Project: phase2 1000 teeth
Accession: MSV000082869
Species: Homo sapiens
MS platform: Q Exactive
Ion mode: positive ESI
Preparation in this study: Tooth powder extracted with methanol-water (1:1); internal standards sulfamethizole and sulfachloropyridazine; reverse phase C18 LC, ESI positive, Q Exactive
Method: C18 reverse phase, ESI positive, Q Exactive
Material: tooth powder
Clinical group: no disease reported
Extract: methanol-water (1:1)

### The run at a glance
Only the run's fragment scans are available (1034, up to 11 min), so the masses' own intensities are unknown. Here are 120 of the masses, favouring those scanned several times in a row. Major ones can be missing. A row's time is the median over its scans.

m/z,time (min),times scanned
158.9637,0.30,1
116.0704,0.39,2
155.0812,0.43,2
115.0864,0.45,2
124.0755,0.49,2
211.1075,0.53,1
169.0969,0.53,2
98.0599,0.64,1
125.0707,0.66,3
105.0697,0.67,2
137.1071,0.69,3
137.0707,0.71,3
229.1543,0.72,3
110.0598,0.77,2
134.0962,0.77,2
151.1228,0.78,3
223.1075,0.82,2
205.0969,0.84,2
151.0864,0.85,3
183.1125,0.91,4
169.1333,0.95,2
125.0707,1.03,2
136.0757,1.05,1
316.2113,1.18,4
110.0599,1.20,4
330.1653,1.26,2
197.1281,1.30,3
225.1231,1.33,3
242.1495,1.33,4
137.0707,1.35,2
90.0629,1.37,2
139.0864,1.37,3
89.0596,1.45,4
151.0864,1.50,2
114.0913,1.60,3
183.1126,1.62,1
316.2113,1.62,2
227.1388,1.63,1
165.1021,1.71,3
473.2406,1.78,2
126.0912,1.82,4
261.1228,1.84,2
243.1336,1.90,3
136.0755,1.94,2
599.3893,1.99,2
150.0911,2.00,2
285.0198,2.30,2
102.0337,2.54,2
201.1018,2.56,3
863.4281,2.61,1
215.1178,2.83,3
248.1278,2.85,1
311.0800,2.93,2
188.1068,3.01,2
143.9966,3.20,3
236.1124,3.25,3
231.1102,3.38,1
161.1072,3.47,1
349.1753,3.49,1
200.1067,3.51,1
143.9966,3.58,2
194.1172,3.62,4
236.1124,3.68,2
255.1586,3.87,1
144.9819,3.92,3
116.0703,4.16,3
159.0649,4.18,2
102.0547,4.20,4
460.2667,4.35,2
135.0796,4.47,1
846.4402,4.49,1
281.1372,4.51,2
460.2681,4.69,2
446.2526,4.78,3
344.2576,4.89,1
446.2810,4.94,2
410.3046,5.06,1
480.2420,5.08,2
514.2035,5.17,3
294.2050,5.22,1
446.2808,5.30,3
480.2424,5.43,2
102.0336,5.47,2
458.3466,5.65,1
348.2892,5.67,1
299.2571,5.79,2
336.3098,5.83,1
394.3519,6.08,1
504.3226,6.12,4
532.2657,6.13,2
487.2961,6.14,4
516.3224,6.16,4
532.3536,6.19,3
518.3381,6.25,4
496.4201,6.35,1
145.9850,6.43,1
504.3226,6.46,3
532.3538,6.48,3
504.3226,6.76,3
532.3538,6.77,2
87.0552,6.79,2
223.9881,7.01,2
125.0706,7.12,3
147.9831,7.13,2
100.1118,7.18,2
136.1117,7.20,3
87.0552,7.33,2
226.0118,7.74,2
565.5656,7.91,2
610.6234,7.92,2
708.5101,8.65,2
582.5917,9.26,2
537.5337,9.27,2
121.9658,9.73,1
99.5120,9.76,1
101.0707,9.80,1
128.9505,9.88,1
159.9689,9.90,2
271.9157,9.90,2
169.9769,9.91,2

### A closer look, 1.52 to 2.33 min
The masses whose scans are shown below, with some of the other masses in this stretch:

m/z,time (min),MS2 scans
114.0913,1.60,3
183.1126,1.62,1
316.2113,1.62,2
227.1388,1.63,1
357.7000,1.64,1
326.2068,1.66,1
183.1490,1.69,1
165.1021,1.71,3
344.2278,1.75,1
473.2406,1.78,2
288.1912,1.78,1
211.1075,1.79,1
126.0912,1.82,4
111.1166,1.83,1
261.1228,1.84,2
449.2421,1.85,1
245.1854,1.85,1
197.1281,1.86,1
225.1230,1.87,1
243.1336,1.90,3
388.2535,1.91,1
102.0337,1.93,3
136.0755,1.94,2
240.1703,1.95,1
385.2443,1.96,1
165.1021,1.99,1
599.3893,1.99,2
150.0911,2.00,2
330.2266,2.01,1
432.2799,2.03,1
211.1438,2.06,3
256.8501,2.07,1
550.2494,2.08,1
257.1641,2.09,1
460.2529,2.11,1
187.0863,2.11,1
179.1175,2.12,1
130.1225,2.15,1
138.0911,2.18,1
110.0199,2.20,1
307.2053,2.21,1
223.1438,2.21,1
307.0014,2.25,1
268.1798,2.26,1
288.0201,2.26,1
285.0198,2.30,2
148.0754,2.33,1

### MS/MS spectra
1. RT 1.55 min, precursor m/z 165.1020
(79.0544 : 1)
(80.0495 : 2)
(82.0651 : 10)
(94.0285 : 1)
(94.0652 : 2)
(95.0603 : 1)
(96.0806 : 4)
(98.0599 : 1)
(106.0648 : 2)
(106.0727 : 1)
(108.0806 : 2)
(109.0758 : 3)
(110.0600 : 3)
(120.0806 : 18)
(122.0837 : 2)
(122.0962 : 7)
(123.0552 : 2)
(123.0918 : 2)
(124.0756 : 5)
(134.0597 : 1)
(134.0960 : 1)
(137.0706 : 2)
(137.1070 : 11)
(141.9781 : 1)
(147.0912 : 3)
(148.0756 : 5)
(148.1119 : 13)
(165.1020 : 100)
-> The ion is C9H13N2O+. Confidence 0.93.
Fragment ions:
  m/z 79.0544 C6H7+
  m/z 80.0495 C5H6N+
  m/z 82.0651 C5H8N+
  m/z 94.0285 C5H4NO+
  m/z 94.0652 C6H8N+
  m/z 95.0603 C5H7N2+
  m/z 96.0806 C6H10N+
  m/z 98.0599 C5H8NO+
  m/z 106.0648 C7H8N+
  m/z 108.0806 C7H10N+
  m/z 109.0758 C6H9N2+
  m/z 110.0600 C6H8NO+
  m/z 120.0806 C8H10N+
  m/z 122.0962 C8H12N+
  m/z 123.0552 C6H7N2O+
  m/z 123.0918 C7H11N2+
  m/z 124.0756 C7H10NO+
  m/z 134.0597 C8H8NO+
  m/z 137.0706 C7H9N2O+
  m/z 137.1070 C8H13N2+
  m/z 147.0912 C9H11N2+
  m/z 148.0756 C9H10NO+
  m/z 165.1020 C9H13N2O+ (precursor)

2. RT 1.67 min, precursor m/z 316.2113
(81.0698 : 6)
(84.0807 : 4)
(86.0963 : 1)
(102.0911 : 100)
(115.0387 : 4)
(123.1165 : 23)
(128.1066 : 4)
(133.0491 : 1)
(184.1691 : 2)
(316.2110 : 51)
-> C16H30NO5+; most likely C16H29NO5 as [M+H]+. No structure assigned. Confidence 0.91. Likely class: Fatty Acyls.
Ranked candidates for C16H29NO5 [M+H]+:
  COC(=O)CCC(=O)OCCN1C(C)(C)CC(O)CC1(C)C, p=11%
  CC1(C)CC(OC(=O)CCCC(=O)O)CC(C)(C)N1CCO (in silico), p=3%
  COC(=O)CCC(=O)OC1CC(C)(C)N(CCO)C(C)(C)C1 (in silico), p=3%
  none of these, p=83%
Fragment ions:
  m/z 81.0698 C6H9+
  m/z 102.0911 C5H12NO+
  m/z 115.0387 C5H7O3+
  m/z 123.1165 C9H15+
  m/z 316.2110 C16H30NO5+ (precursor)

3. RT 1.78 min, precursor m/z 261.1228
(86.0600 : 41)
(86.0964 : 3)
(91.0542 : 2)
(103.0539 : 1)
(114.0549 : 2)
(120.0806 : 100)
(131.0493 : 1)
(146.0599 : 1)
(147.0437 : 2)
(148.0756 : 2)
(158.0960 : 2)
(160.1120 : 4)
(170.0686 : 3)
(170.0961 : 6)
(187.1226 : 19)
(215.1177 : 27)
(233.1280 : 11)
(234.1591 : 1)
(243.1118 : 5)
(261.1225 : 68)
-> C14H16N2O3, [M+H]+: cyclo(-L-Phe-D-6-Hyp) or an isomer (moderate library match). O=C1C(Cc2ccccc2)NC(=O)C2(O)CCCN12.
Fragment ions:
  m/z 86.0600 C4H8NO+
  m/z 91.0542 C7H7+
  m/z 103.0539 C8H7+
  m/z 114.0549 C5H8NO2+
  m/z 120.0806 C8H10N+
  m/z 131.0493 C9H7O+
  m/z 146.0599 C9H8NO+
  m/z 148.0756 C9H10NO+
  m/z 160.1120 C11H14N+
  m/z 170.0961 C12H12N+
  m/z 187.1226 C12H15N2+
  m/z 215.1177 C13H15N2O+
  m/z 261.1225 C14H17N2O3+ (precursor)

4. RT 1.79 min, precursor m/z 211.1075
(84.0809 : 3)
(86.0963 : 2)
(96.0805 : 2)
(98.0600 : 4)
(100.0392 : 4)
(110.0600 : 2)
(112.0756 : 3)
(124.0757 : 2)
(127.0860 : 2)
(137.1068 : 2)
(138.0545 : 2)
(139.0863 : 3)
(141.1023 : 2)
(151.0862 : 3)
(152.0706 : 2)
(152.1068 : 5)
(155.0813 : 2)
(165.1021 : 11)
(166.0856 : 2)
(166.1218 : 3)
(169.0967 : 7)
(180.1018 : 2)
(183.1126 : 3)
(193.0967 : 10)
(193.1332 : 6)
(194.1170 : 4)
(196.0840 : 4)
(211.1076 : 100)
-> The ion is C10H15N2O3+. Confidence 0.94.
Fragment ions:
  m/z 84.0809 C5H10N+
  m/z 86.0963 C5H12N+
  m/z 96.0805 C6H10N+
  m/z 98.0600 C5H8NO+
  m/z 100.0392 C4H6NO2+
  m/z 110.0600 C6H8NO+
  m/z 112.0756 C6H10NO+
  m/z 124.0757 C7H10NO+
  m/z 127.0860 C6H11N2O+
  m/z 137.1068 C8H13N2+
  m/z 138.0545 C7H8NO2+
  m/z 139.0863 C7H11N2O+
  m/z 141.1023 C7H13N2O+
  m/z 151.0862 C8H11N2O+
  m/z 152.0706 C8H10NO2+
  m/z 152.1068 C9H14NO+
  m/z 155.0813 C7H11N2O2+
  m/z 165.1021 C9H13N2O+
  m/z 166.0856 C9H12NO2+
  m/z 169.0967 C8H13N2O2+
  m/z 183.1126 C9H15N2O2+
  m/z 193.0967 C10H13N2O2+
  m/z 196.0840 C9H12N2O3+•
  m/z 211.1076 C10H15N2O3+ (precursor)

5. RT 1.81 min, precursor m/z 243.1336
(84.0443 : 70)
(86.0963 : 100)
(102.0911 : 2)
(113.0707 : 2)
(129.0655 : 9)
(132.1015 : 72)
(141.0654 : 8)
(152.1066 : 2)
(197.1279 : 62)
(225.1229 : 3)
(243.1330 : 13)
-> The ion is C11H19N2O4+. Confidence 1.00.
Fragment ions:
  m/z 84.0443 C4H6NO+
  m/z 86.0963 C5H12N+
  m/z 129.0655 C5H9N2O2+
  m/z 132.1015 C6H14NO2+
  m/z 141.0654 C6H9N2O2+
  m/z 197.1279 C10H17N2O2+
  m/z 243.1330 C11H19N2O4+ (precursor)

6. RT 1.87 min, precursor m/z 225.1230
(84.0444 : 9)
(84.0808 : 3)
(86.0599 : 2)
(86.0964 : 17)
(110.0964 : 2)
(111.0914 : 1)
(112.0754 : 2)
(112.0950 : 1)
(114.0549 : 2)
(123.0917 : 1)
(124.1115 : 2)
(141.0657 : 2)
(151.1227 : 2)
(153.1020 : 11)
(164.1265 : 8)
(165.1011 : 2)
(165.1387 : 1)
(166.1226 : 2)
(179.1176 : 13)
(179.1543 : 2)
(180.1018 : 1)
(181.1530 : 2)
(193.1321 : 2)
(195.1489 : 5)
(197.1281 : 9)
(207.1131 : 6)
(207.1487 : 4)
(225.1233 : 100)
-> Tentative composition C11H17N2O3+. Confidence 0.78.
Fragment ions:
  m/z 84.0444 C4H6NO+
  m/z 84.0808 C5H10N+
  m/z 86.0599 C4H8NO+
  m/z 86.0964 C5H12N+
  m/z 110.0964 C7H12N+
  m/z 111.0914 C6H11N2+
  m/z 112.0754 C6H10NO+
  m/z 114.0549 C5H8NO2+
  m/z 123.0917 C7H11N2+
  m/z 124.1115 C8H14N+
  m/z 141.0657 C6H9N2O2+
  m/z 151.1227 C9H15N2+
  m/z 153.1020 C8H13N2O+
  m/z 165.1011 C9H13N2O+
  m/z 166.1226 C10H16NO+
  m/z 179.1176 C10H15N2O+
  m/z 180.1018 C10H14NO2+
  m/z 197.1281 C10H17N2O2+
  m/z 207.1131 C11H15N2O2+
  m/z 225.1233 C11H17N2O3+ (precursor)

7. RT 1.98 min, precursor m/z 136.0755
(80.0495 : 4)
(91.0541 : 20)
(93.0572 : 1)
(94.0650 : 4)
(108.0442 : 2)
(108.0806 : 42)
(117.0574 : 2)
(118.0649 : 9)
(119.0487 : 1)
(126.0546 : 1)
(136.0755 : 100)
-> The ion is C8H10NO+. Confidence 1.00.
Fragment ions:
  m/z 80.0495 C5H6N+
  m/z 91.0541 C7H7+
  m/z 94.0650 C6H8N+
  m/z 108.0442 C6H6NO+
  m/z 108.0806 C7H10N+
  m/z 118.0649 C8H8N+
  m/z 136.0755 C8H10NO+ (precursor)

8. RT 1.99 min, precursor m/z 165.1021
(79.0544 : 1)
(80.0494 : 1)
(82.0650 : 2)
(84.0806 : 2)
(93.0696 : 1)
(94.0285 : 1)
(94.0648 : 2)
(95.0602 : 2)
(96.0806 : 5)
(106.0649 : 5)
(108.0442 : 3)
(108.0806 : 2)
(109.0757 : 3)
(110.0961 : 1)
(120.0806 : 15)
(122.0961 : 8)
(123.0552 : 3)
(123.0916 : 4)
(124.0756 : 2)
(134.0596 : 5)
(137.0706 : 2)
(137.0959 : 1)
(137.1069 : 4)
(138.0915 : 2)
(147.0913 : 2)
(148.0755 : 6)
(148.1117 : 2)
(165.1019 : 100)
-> The ion is C9H13N2O+. Confidence 1.00.
Fragment ions:
  m/z 79.0544 C6H7+
  m/z 80.0494 C5H6N+
  m/z 82.0650 C5H8N+
  m/z 84.0806 C5H10N+
  m/z 93.0696 C7H9+
  m/z 94.0285 C5H4NO+
  m/z 94.0648 C6H8N+
  m/z 95.0602 C5H7N2+
  m/z 96.0806 C6H10N+
  m/z 106.0649 C7H8N+
  m/z 108.0442 C6H6NO+
  m/z 108.0806 C7H10N+
  m/z 109.0757 C6H9N2+
  m/z 110.0961 C7H12N+
  m/z 120.0806 C8H10N+
  m/z 122.0961 C8H12N+
  m/z 123.0552 C6H7N2O+
  m/z 123.0916 C7H11N2+
  m/z 124.0756 C7H10NO+
  m/z 134.0596 C8H8NO+
  m/z 137.0706 C7H9N2O+
  m/z 137.1069 C8H13N2+
  m/z 138.0915 C8H12NO+
  m/z 147.0913 C9H11N2+
  m/z 148.0755 C9H10NO+
  m/z 165.1019 C9H13N2O+ (precursor)

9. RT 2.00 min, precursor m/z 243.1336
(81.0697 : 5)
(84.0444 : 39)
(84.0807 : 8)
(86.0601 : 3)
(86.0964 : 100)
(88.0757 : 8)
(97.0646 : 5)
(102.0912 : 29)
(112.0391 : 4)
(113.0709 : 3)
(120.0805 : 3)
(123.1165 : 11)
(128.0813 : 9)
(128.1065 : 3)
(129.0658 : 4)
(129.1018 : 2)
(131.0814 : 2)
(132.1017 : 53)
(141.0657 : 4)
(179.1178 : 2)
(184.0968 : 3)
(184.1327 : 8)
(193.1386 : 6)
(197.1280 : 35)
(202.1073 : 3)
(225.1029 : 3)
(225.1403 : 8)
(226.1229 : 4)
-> The ion is C11H19N2O4+. Confidence 1.00. Likely class: Carboxylic acids and derivatives.
Ranked candidates:
  Pyroglutamylleucine, CC(C)CC(NC(=O)C1CCC(=O)N1)C(=O)O as [M+H]+, p=22%
  CC(C)CC1NC(=O)C(CCC(=O)O)NC1=O as [M+H]+, p=11%
  Glu-Leu, CC(C)CC(NC(=O)C(N)CCC(=O)O)C(=O)O as [M+H-H2O]+, p=6%
  PyroglutamylIsoleucine, CCC(C)C(NC(=O)C1CCC(=O)N1)C(=O)O as [M+H]+, p=4%
  none of these, p=57%
Fragment ions:
  m/z 81.0697 C6H9+
  m/z 84.0444 C4H6NO+
  m/z 84.0807 C5H10N+
  m/z 86.0964 C5H12N+
  m/z 88.0757 C4H10NO+
  m/z 97.0646 C6H9O+
  m/z 102.0912 C5H12NO+
  m/z 123.1165 C9H15+
  m/z 132.1017 C6H14NO2+
  m/z 184.1327 C10H18NO2+
  m/z 197.1280 C10H17N2O2+

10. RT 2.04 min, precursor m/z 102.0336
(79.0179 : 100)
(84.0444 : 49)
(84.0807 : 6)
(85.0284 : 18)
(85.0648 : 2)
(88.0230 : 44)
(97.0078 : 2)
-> Formula: undetermined. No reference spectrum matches.

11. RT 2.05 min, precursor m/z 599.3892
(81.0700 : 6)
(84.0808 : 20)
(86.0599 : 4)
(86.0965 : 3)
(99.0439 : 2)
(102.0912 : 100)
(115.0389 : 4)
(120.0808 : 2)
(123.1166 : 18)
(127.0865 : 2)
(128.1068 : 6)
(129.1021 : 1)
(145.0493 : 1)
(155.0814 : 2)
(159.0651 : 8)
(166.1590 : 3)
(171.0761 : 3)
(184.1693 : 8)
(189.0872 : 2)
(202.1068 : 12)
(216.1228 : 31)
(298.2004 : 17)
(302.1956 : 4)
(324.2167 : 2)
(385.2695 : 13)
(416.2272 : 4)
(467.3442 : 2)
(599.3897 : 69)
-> Low-mass fragments fit 123.1166 C9H15+, 84.0808 C5H10N+, 81.0700 C6H9+. Often a marker: 84.0808 (lysine or pipecolate immonium); isomers are possible. Ranked ion formulas (unconfirmed): C31H55N2O9+, score 0.30. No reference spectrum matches.

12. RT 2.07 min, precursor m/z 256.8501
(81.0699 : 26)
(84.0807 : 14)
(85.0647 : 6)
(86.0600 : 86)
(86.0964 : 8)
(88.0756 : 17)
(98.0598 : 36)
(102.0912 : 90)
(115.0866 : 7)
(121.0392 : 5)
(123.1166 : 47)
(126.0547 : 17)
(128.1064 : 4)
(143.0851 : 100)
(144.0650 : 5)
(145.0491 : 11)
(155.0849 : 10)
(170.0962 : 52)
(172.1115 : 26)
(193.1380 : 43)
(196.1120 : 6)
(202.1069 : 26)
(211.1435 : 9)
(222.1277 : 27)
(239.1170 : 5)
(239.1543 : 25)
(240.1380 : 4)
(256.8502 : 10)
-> Formula: undetermined. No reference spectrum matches.

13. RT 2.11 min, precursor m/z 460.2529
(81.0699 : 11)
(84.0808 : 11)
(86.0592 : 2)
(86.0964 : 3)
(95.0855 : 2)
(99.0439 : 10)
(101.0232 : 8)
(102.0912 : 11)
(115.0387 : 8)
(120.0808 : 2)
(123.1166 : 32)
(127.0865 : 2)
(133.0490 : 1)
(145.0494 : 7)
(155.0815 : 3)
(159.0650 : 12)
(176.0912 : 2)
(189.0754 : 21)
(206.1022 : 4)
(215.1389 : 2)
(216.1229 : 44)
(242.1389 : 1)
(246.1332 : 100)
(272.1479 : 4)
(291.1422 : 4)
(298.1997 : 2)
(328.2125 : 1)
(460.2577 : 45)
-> C22H38NO9+; most likely C22H37NO9 as [M+H]+. No structure assigned. Confidence 0.87.
Ranked candidates for C22H37NO9 [M+H]+:
  COC(=O)CCC(=O)OC1CC(C)(C)N(CCOC(=O)CCC(=O)OCCO)C(C)(C)C1 (in silico), p=20%
  none of these, p=80%
Fragment ions:
  m/z 81.0699 C6H9+
  m/z 84.0808 C5H10N+
  m/z 99.0439 C5H7O2+
  m/z 101.0232 C4H5O3+
  m/z 102.0912 C5H12NO+
  m/z 115.0387 C5H7O3+
  m/z 123.1166 C9H15+
  m/z 145.0494 C6H9O4+
  m/z 159.0650 C7H11O4+
  m/z 189.0754 C8H13O5+
  m/z 216.1229 C10H18NO4+
  m/z 246.1332 C11H20NO5+
  m/z 291.1422 C13H23O7+
  m/z 460.2577 C22H38NO9+ (precursor)

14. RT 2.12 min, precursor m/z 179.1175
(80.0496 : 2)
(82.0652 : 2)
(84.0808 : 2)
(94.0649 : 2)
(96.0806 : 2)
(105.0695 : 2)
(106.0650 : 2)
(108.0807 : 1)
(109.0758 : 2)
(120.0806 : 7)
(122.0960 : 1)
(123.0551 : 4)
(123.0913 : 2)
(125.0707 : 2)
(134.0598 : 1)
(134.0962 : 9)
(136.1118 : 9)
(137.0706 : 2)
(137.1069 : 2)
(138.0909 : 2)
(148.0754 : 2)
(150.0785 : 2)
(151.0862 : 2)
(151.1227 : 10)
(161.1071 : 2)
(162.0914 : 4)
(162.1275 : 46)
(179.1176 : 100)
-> The ion is C10H15N2O+.

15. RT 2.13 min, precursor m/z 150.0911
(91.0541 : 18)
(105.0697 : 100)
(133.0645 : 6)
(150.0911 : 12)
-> The ion is C9H12NO+. Confidence 1.00.
Fragment ions:
  m/z 91.0541 C7H7+
  m/z 105.0697 C8H9+
  m/z 133.0645 C9H9O+
  m/z 150.0911 C9H12NO+ (precursor)

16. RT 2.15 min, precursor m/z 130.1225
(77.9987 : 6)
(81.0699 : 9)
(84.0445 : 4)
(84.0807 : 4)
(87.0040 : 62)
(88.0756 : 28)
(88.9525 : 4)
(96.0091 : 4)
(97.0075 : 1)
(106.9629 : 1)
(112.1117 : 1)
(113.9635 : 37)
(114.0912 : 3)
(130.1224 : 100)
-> C7H16NO+; most likely C7H15NO as [M+H]+. No structure assigned.

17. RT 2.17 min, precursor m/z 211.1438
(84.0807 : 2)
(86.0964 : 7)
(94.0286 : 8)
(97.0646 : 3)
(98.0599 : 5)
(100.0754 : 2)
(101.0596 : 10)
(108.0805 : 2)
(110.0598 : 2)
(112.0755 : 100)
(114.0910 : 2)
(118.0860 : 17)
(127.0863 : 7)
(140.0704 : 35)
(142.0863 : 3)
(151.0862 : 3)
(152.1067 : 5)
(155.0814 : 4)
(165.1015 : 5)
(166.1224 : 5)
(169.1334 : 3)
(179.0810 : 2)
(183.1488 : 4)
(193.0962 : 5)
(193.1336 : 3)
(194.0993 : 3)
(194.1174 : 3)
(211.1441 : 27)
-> C11H19N2O2+; most likely C11H18N2O2 as [M+H]+. No structure assigned. Confidence 0.76.
Ranked candidates for C11H18N2O2 [M+H]+:
  Cyclo(proline-leucine), CC(C)CC1NC(=O)C2CCCN2C1=O, p=14%
  3-methyl-N-(2-oxoazepan-3-yl)but-2-enamide, CC(C)=CC(=O)NC1CCCCNC1=O, p=4%
  none of these, p=82%
Fragment ions:
  m/z 86.0964 C5H12N+
  m/z 94.0286 C5H4NO+
  m/z 98.0599 C5H8NO+
  m/z 101.0596 C5H9O2+
  m/z 112.0755 C6H10NO+
  m/z 118.0860 C5H12NO2+
  m/z 127.0863 C6H11N2O+
  m/z 140.0704 C7H10NO2+
  m/z 152.1067 C9H14NO+
  m/z 155.0814 C7H11N2O2+
  m/z 165.1015 C9H13N2O+
  m/z 166.1224 C10H16NO+
  m/z 211.1441 C11H19N2O2+ (precursor)

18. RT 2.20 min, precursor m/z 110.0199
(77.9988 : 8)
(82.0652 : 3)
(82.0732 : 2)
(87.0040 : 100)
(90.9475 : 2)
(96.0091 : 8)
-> Likely inorganic or metal-containing ion. A better scan would help confirm this. Confidence 0.90.

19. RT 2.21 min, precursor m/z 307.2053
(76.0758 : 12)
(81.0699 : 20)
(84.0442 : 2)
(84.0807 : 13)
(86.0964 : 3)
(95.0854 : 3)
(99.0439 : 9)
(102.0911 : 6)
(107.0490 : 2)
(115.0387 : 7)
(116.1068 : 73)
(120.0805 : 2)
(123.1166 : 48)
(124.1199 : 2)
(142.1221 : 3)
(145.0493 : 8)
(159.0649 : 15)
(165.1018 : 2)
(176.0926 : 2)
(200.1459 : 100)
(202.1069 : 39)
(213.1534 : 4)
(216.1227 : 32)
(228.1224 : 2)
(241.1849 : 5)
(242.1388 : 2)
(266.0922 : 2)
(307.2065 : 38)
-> Low-mass fragments fit 123.1166 C9H15+, 84.0807 C5H10N+, 81.0699 C6H9+, 76.0758 C3H10NO+. Formula: undetermined. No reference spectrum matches.

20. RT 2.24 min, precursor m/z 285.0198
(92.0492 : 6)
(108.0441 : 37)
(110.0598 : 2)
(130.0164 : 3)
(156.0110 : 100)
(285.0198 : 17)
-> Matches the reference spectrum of Sulfachloropyridazine. Formula C10H9ClN4O2S, ion [M+H]+, structure Clc1ccc(NS(=O)(=O)c2ccc(N)cc2)nn1. Regioisomers cannot be ruled out by MS2.
Fragment ions:
  m/z 92.0492 C6H6N+ from *c1ccc(N)cc1
  m/z 108.0441 C6H6NO+
  m/z 110.0598 C6H8NO+
  m/z 130.0164 C4H5ClN3+ from *Nc1ccc(Cl)nn1
  m/z 156.0110 C6H6NO2S+ from *S(=O)(=O)c1ccc(N)cc1
  m/z 285.0198 C10H10ClN4O2S+ (precursor)

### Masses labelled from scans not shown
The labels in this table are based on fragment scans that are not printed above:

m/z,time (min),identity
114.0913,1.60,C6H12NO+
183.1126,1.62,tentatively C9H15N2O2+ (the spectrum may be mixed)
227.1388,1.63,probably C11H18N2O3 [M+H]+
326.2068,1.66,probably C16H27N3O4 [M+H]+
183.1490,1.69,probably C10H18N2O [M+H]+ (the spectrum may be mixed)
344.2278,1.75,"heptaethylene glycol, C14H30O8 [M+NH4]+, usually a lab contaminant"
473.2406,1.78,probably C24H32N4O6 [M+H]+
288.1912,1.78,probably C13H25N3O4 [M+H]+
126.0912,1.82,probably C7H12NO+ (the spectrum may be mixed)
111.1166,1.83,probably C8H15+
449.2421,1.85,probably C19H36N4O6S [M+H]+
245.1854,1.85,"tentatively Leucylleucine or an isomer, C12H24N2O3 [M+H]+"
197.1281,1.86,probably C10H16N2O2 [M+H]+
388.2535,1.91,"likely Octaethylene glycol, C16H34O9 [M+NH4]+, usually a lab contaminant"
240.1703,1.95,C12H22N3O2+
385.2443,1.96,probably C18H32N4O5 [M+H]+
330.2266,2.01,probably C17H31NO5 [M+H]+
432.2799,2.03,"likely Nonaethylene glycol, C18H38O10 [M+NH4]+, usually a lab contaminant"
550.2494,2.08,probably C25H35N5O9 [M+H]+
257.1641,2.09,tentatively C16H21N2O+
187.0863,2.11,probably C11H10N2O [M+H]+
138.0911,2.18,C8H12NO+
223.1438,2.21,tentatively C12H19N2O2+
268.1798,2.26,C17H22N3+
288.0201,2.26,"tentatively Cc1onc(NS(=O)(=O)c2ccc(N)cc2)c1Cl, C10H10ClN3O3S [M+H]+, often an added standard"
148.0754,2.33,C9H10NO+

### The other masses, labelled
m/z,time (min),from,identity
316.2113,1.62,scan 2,probably C16H29NO5 [M+H]+
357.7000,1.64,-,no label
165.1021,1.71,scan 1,C9H13N2O+
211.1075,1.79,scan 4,C10H15N2O3+
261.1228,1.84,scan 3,"tentatively cyclo(-L-Phe-D-6-Hyp) or an isomer, C14H16N2O3 [M+H]+"
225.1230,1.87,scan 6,tentatively C11H17N2O3+
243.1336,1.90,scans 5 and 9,C11H19N2O4+
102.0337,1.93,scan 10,no label
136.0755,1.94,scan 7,C8H10NO+
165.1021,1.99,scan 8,C9H13N2O+
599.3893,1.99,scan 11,no label
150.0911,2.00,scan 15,C9H12NO+
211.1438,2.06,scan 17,probably C11H18N2O2 [M+H]+
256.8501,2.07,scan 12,no label
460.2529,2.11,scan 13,probably C22H37NO9 [M+H]+
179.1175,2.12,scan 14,probably C10H15N2O+
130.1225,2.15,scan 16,probably C7H15NO [M+H]+
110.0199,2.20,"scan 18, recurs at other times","probably an inorganic or metal-containing ion (perhaps background, or a peak's tail)"
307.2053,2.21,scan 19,no label
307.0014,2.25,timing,"probably [M+Na]+ of the molecule that gives 285.0198 (putatively Sulfachloropyridazine), often an added standard"
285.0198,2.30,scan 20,"putatively Sulfachloropyridazine, C10H9ClN4O2S [M+H]+, often an added standard"

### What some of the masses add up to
- At 2.30 min, 2 masses probably come from one molecule, putatively Sulfachloropyridazine (C10H9ClN4O2S), often an added standard: 285.0198 [M+H]+ and 307.0014 [M+Na]+.